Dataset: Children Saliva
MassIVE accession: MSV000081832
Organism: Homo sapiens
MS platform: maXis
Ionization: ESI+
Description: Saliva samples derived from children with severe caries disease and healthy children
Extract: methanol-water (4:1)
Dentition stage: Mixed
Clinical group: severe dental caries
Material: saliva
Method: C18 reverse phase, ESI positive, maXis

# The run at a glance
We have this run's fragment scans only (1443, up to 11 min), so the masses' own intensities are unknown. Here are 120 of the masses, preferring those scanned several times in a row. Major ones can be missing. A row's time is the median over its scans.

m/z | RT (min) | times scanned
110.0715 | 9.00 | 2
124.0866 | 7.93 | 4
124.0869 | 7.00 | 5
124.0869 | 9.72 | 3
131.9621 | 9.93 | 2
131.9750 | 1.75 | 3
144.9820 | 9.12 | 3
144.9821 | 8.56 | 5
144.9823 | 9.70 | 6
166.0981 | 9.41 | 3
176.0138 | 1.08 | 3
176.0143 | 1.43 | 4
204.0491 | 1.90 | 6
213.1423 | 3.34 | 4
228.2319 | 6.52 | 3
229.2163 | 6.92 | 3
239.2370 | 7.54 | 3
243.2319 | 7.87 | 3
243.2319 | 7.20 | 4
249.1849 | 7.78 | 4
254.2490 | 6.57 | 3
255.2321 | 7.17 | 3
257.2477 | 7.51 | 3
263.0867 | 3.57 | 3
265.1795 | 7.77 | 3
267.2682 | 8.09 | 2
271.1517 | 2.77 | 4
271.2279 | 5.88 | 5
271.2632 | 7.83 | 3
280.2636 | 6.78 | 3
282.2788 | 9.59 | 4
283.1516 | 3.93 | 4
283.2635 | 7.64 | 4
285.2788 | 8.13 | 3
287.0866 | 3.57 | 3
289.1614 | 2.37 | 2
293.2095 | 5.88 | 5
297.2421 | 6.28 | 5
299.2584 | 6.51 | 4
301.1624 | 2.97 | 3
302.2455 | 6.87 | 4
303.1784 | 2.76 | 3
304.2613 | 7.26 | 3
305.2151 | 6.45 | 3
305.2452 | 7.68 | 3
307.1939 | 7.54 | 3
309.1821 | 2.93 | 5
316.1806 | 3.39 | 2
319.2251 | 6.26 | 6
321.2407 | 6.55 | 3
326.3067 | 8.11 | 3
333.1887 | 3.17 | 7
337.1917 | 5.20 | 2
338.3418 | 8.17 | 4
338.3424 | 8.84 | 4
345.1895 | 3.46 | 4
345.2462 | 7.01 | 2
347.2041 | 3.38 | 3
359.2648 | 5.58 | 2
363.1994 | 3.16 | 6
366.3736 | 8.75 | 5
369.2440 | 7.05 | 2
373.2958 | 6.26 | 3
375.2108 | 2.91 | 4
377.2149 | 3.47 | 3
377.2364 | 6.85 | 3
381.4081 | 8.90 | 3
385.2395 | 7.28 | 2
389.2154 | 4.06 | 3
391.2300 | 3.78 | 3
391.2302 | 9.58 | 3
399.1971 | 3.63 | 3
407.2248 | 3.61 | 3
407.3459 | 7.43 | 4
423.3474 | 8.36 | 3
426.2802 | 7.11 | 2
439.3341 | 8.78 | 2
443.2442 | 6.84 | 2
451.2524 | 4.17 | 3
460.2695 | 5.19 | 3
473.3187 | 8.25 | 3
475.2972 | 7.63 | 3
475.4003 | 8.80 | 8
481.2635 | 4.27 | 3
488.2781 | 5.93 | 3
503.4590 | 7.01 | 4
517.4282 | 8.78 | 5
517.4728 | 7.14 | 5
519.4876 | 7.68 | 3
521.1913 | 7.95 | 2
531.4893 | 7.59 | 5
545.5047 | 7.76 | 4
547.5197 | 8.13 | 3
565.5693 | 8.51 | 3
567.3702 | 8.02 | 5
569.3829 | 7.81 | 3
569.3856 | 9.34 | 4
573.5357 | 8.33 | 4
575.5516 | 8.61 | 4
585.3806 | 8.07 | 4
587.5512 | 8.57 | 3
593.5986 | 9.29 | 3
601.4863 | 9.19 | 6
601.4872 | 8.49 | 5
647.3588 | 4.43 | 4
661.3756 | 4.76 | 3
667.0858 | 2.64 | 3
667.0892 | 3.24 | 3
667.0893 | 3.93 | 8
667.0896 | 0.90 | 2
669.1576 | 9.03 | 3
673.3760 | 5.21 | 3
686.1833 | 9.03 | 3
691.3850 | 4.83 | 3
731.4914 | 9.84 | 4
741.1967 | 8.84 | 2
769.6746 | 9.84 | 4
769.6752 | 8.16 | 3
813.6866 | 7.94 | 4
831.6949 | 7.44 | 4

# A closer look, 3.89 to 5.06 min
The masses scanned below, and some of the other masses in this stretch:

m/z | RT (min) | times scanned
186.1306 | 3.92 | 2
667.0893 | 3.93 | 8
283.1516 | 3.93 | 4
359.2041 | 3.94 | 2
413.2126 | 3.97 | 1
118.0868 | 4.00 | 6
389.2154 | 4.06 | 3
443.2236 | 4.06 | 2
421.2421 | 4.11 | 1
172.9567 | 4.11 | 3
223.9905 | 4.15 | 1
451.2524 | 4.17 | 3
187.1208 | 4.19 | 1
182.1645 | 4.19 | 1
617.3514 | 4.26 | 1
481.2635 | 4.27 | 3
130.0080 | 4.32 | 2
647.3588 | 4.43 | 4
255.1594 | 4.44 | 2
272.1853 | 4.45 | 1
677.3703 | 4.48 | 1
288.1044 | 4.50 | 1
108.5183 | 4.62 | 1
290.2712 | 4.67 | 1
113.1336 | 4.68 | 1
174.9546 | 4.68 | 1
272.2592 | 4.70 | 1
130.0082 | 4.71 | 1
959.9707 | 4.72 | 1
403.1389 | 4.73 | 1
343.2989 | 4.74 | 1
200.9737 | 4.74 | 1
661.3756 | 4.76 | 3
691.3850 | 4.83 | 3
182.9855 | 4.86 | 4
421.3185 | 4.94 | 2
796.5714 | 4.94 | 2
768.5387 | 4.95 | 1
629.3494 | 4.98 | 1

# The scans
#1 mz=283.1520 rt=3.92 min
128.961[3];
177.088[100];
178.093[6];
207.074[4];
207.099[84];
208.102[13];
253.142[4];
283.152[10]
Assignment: Ion formula probably C11H19N6O3+. May be an in-source fragment.
Annotated peaks: 177.088: C7H9N6+ (loss of C4H10O3); 207.099: C8H11N6O+ (loss of C3H8O2); 283.152: C11H19N6O3+ precursor

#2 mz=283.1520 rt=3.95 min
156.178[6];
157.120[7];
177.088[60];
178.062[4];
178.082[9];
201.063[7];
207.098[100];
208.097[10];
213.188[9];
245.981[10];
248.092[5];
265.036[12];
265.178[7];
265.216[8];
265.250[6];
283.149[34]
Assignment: Ion formula probably C11H19N6O3+. May be an in-source fragment.
Annotated peaks: 177.088: C7H9N6+ (loss of C4H10O3); 207.098: C8H11N6O+ (loss of C3H8O2); 283.149: C11H19N6O3+ precursor

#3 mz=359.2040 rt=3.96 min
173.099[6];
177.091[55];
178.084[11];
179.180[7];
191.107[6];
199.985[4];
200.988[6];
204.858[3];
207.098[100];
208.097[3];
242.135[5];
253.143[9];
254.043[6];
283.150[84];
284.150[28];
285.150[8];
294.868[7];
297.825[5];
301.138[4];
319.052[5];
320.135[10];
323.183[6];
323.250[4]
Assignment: Ion formula C14H27N6O5+; adduct and structure open. Class: Organonitrogen compounds.
Annotated peaks: 207.098: C7H15N2O5+ (loss of C7H12N4); 283.150: C11H19N6O3+ (loss of C3H8O2); 323.183: C14H23N6O3+ (loss of 2 H2O)

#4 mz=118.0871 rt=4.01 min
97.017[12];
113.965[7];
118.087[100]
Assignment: Ion formula C5H12NO2+; adduct and structure open. This scan alone may not settle the call.

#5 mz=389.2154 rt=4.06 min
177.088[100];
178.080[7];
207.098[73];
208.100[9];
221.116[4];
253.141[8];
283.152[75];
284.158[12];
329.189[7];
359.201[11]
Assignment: Ion C15H29N6O6+, likely [M+H]+ of C15H28N6O6; structure open.
Candidates for C15H28N6O6 [M+H]+, with the chance of each: COCN(COC)c1nc(N(COC)COC)nc(N2COC(C)OC2)n1, p=0.10; COCN(COC)c1nc(N(COC)COC)nc(N(COC)C(C)=O)n1 (in silico), p=0.03; something else, p=0.87
Annotated peaks: 177.088: C7H9N6+

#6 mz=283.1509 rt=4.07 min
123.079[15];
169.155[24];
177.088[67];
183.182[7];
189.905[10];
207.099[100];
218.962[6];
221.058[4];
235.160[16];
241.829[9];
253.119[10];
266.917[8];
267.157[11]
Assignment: Ion formula probably C11H19N6O3+. May be an in-source fragment.
Annotated peaks: 123.079: C6H9N3+•; 177.088: C7H9N6+ (loss of C4H10O3); 207.099: C8H11N6O+ (loss of C3H8O2)

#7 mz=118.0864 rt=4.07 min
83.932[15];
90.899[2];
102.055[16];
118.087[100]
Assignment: Ion formula C5H12NO2+; adduct and structure open.

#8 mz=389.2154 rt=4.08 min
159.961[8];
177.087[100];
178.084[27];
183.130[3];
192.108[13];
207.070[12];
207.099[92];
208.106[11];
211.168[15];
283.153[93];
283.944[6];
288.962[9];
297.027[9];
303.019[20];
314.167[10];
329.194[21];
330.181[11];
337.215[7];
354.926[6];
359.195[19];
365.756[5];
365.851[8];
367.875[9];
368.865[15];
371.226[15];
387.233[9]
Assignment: Ion formula probably C15H29N6O6+. This scan alone may not settle the call.
Annotated peaks: 177.087: C6H13N2O4+; 192.108: C5H14N5O3+ (loss of C10H15NO3); 207.099: C8H11N6O+; 329.194: C13H25N6O4+ (loss of C2H4O2)

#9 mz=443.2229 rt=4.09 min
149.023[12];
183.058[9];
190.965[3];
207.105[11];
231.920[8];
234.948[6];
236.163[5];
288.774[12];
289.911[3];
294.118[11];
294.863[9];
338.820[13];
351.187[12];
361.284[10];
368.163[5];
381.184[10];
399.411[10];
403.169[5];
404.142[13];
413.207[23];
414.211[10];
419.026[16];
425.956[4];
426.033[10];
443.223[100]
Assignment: Ion formula C16H32N6NaO7+; adduct and structure open. This scan alone may not settle the call.

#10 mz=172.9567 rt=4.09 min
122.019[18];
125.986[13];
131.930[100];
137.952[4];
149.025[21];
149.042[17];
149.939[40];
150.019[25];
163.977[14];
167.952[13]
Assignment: Reads as inorganic or metal-containing ion.

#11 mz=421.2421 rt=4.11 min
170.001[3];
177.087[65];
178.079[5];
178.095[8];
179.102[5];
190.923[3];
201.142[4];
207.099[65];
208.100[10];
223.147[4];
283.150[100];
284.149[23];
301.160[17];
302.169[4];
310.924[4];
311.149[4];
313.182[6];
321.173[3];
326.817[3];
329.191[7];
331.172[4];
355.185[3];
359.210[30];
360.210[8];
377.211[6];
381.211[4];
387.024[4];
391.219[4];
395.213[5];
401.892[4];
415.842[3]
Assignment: Likely COCOCN(COC)c1nc(N(COC)COC)nc(N(COC)COC)n1 (C16H32N6O7, [M+H]+). Class: Organonitrogen compounds.
Candidates for C16H32N6O7 [M+H]+, with the chance of each: COCOCN(COC)c1nc(N(COC)COC)nc(N(COC)COC)n1, p=0.73; something else, p=0.27
Annotated peaks: 177.087: C6H13N2O4+; 179.102: C6H15N2O4+; 283.150: C10H23N2O7+ (loss of C6H10N4); 301.160: C11H21N6O4+ (loss of C5H12O3); 313.182: C9H25N6O6+ (loss of C7H8O); 329.191: C13H25N6O4+ (loss of C3H8O3)

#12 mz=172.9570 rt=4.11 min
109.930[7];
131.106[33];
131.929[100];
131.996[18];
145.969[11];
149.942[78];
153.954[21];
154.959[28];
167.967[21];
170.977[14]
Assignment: Reads as inorganic or metal-containing ion. This scan alone may not settle the call.

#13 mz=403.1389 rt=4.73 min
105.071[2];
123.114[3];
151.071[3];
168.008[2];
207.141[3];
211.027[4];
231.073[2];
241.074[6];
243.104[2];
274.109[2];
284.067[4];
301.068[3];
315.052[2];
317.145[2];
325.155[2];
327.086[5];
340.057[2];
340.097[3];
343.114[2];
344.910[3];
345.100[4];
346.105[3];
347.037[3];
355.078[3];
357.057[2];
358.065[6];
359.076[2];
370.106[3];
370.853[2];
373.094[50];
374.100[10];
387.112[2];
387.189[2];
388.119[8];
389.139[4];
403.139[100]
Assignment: Candidate ion formulas, none certain: C20H21F2N4OS+ 0.90. The first would be C20H20F2N4OS as [M+H]+. If C20H21F2N4OS+: assigned ions: 373.094 C18H15F2N4OS+, 359.076 C17H13F2N4OS+, 317.145 C18H19F2N2O+, 315.052 C15H9F2N4S+, 241.074 C17H9N2+, 231.073 C13H9F2N2+, 151.071 C5H12FN2S+. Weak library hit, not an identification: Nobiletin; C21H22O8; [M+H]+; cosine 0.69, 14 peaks.

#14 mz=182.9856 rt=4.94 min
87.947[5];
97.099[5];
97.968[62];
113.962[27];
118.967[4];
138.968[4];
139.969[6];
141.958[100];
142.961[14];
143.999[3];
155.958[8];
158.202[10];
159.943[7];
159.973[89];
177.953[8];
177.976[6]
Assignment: Reads as inorganic or metal-containing ion.

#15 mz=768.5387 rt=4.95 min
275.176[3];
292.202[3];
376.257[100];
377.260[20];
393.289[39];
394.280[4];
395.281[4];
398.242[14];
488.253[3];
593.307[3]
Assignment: Ion formula probably C42H70N7O6+. Another ion of the same compound would help confirm this.
Annotated peaks: 393.289: C26H37N2O+

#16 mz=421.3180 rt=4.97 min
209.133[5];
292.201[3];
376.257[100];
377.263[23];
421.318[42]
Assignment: Precursor loses C2H7N to 376.257. Candidate ion formulas, none certain: C23H41N4O3+ 0.09.

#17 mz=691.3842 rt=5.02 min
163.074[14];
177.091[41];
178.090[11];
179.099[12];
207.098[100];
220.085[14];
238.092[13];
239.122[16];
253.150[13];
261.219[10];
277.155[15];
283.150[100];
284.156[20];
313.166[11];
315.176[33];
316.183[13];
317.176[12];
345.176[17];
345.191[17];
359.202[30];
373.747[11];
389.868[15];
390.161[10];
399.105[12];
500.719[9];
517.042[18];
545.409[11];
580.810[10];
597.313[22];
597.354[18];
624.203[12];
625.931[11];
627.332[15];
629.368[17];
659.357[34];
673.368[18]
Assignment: Ion formula probably C42H51N4O5+. This scan alone may not settle the call.
Candidates for C42H50N4O5 [M+H]+, with the chance of each: CCC12CC3CC4(CN5CCC67C(=C(C(=O)OC)CC8(CCOC48)C56)Nc4ccccc47)CN4c5ccccc5C5(CCN(CC(O)C1O)C25)C34, p=0.16; something else, p=0.84
Annotated peaks: 163.074: C8H9N3O+•; 177.091: C11H13O2+; 207.098: C7H15N2O5+; 220.085: C14H10N3+; 253.150: C8H21N4O5+; 261.219: C13H29N2O3+; 277.155: C15H21N2O3+; 313.166: C17H21N4O2+; 345.191: C18H25N4O3+; 359.202: C25H27O2+; 390.161: C26H20N3O+; 597.313: C40H41N2O3+; 597.354: C39H49O5+ (loss of C3H2N4); 627.332: C40H43N4O3+; 659.357: C41H47N4O4+ (loss of CH4O)

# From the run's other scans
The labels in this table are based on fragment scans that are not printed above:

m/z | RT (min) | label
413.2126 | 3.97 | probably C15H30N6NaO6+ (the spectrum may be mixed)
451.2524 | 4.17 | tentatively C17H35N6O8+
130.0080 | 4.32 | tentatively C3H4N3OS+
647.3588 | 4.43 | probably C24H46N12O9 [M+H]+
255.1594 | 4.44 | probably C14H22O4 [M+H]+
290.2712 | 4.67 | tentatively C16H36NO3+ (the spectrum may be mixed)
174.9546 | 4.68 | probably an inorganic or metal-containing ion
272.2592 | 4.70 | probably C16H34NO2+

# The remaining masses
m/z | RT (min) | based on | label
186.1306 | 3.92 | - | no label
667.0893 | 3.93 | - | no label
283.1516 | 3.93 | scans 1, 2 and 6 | tentatively C11H19N6O3+
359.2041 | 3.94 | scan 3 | C14H27N6O5+
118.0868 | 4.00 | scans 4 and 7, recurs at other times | probably C5H12NO2+ (perhaps background, or a peak's tail)
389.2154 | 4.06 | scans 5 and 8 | probably C15H28N6O6 [M+H]+
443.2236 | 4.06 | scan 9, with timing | probably [M+Na]+ of the molecule that gives 421.2421 (likely COCOCN(COC)c1nc(N(COC)COC)nc(N(COC)COC)n1), usually a lab contaminant
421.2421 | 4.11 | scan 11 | likely COCOCN(COC)c1nc(N(COC)COC)nc(N(COC)COC)n1, C16H32N6O7 [M+H]+, usually a lab contaminant
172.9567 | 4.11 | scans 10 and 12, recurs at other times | probably an inorganic or metal-containing ion (perhaps background, or a peak's tail)
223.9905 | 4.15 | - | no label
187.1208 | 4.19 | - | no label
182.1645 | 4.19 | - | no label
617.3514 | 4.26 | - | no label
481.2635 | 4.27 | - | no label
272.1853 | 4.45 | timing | probably [M+NH4]+ of the molecule that gives 255.1594 (C14H22O4)
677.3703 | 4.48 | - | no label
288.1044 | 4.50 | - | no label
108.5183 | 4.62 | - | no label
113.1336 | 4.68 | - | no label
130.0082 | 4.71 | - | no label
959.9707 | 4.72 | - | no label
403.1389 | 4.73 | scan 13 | no label
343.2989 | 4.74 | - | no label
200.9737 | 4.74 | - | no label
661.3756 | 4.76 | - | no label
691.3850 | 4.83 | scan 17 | tentatively C42H51N4O5+
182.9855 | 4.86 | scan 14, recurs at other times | probably an inorganic or metal-containing ion (perhaps background, or a peak's tail)
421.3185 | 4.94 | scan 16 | no label
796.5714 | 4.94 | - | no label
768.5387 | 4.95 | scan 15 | tentatively C42H70N7O6+
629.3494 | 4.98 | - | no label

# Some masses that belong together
- At 4.11 min, 2 masses probably come from one molecule, likely COCOCN(COC)c1nc(N(COC)COC)nc(N(COC)COC)n1 (C16H32N6O7), usually a lab contaminant: 421.2421 [M+H]+ and 443.2236 [M+Na]+.
- At 4.44 min, 2 masses probably come from one molecule, C14H22O4: 255.1594 [M+H]+ and 272.1853 [M+NH4]+.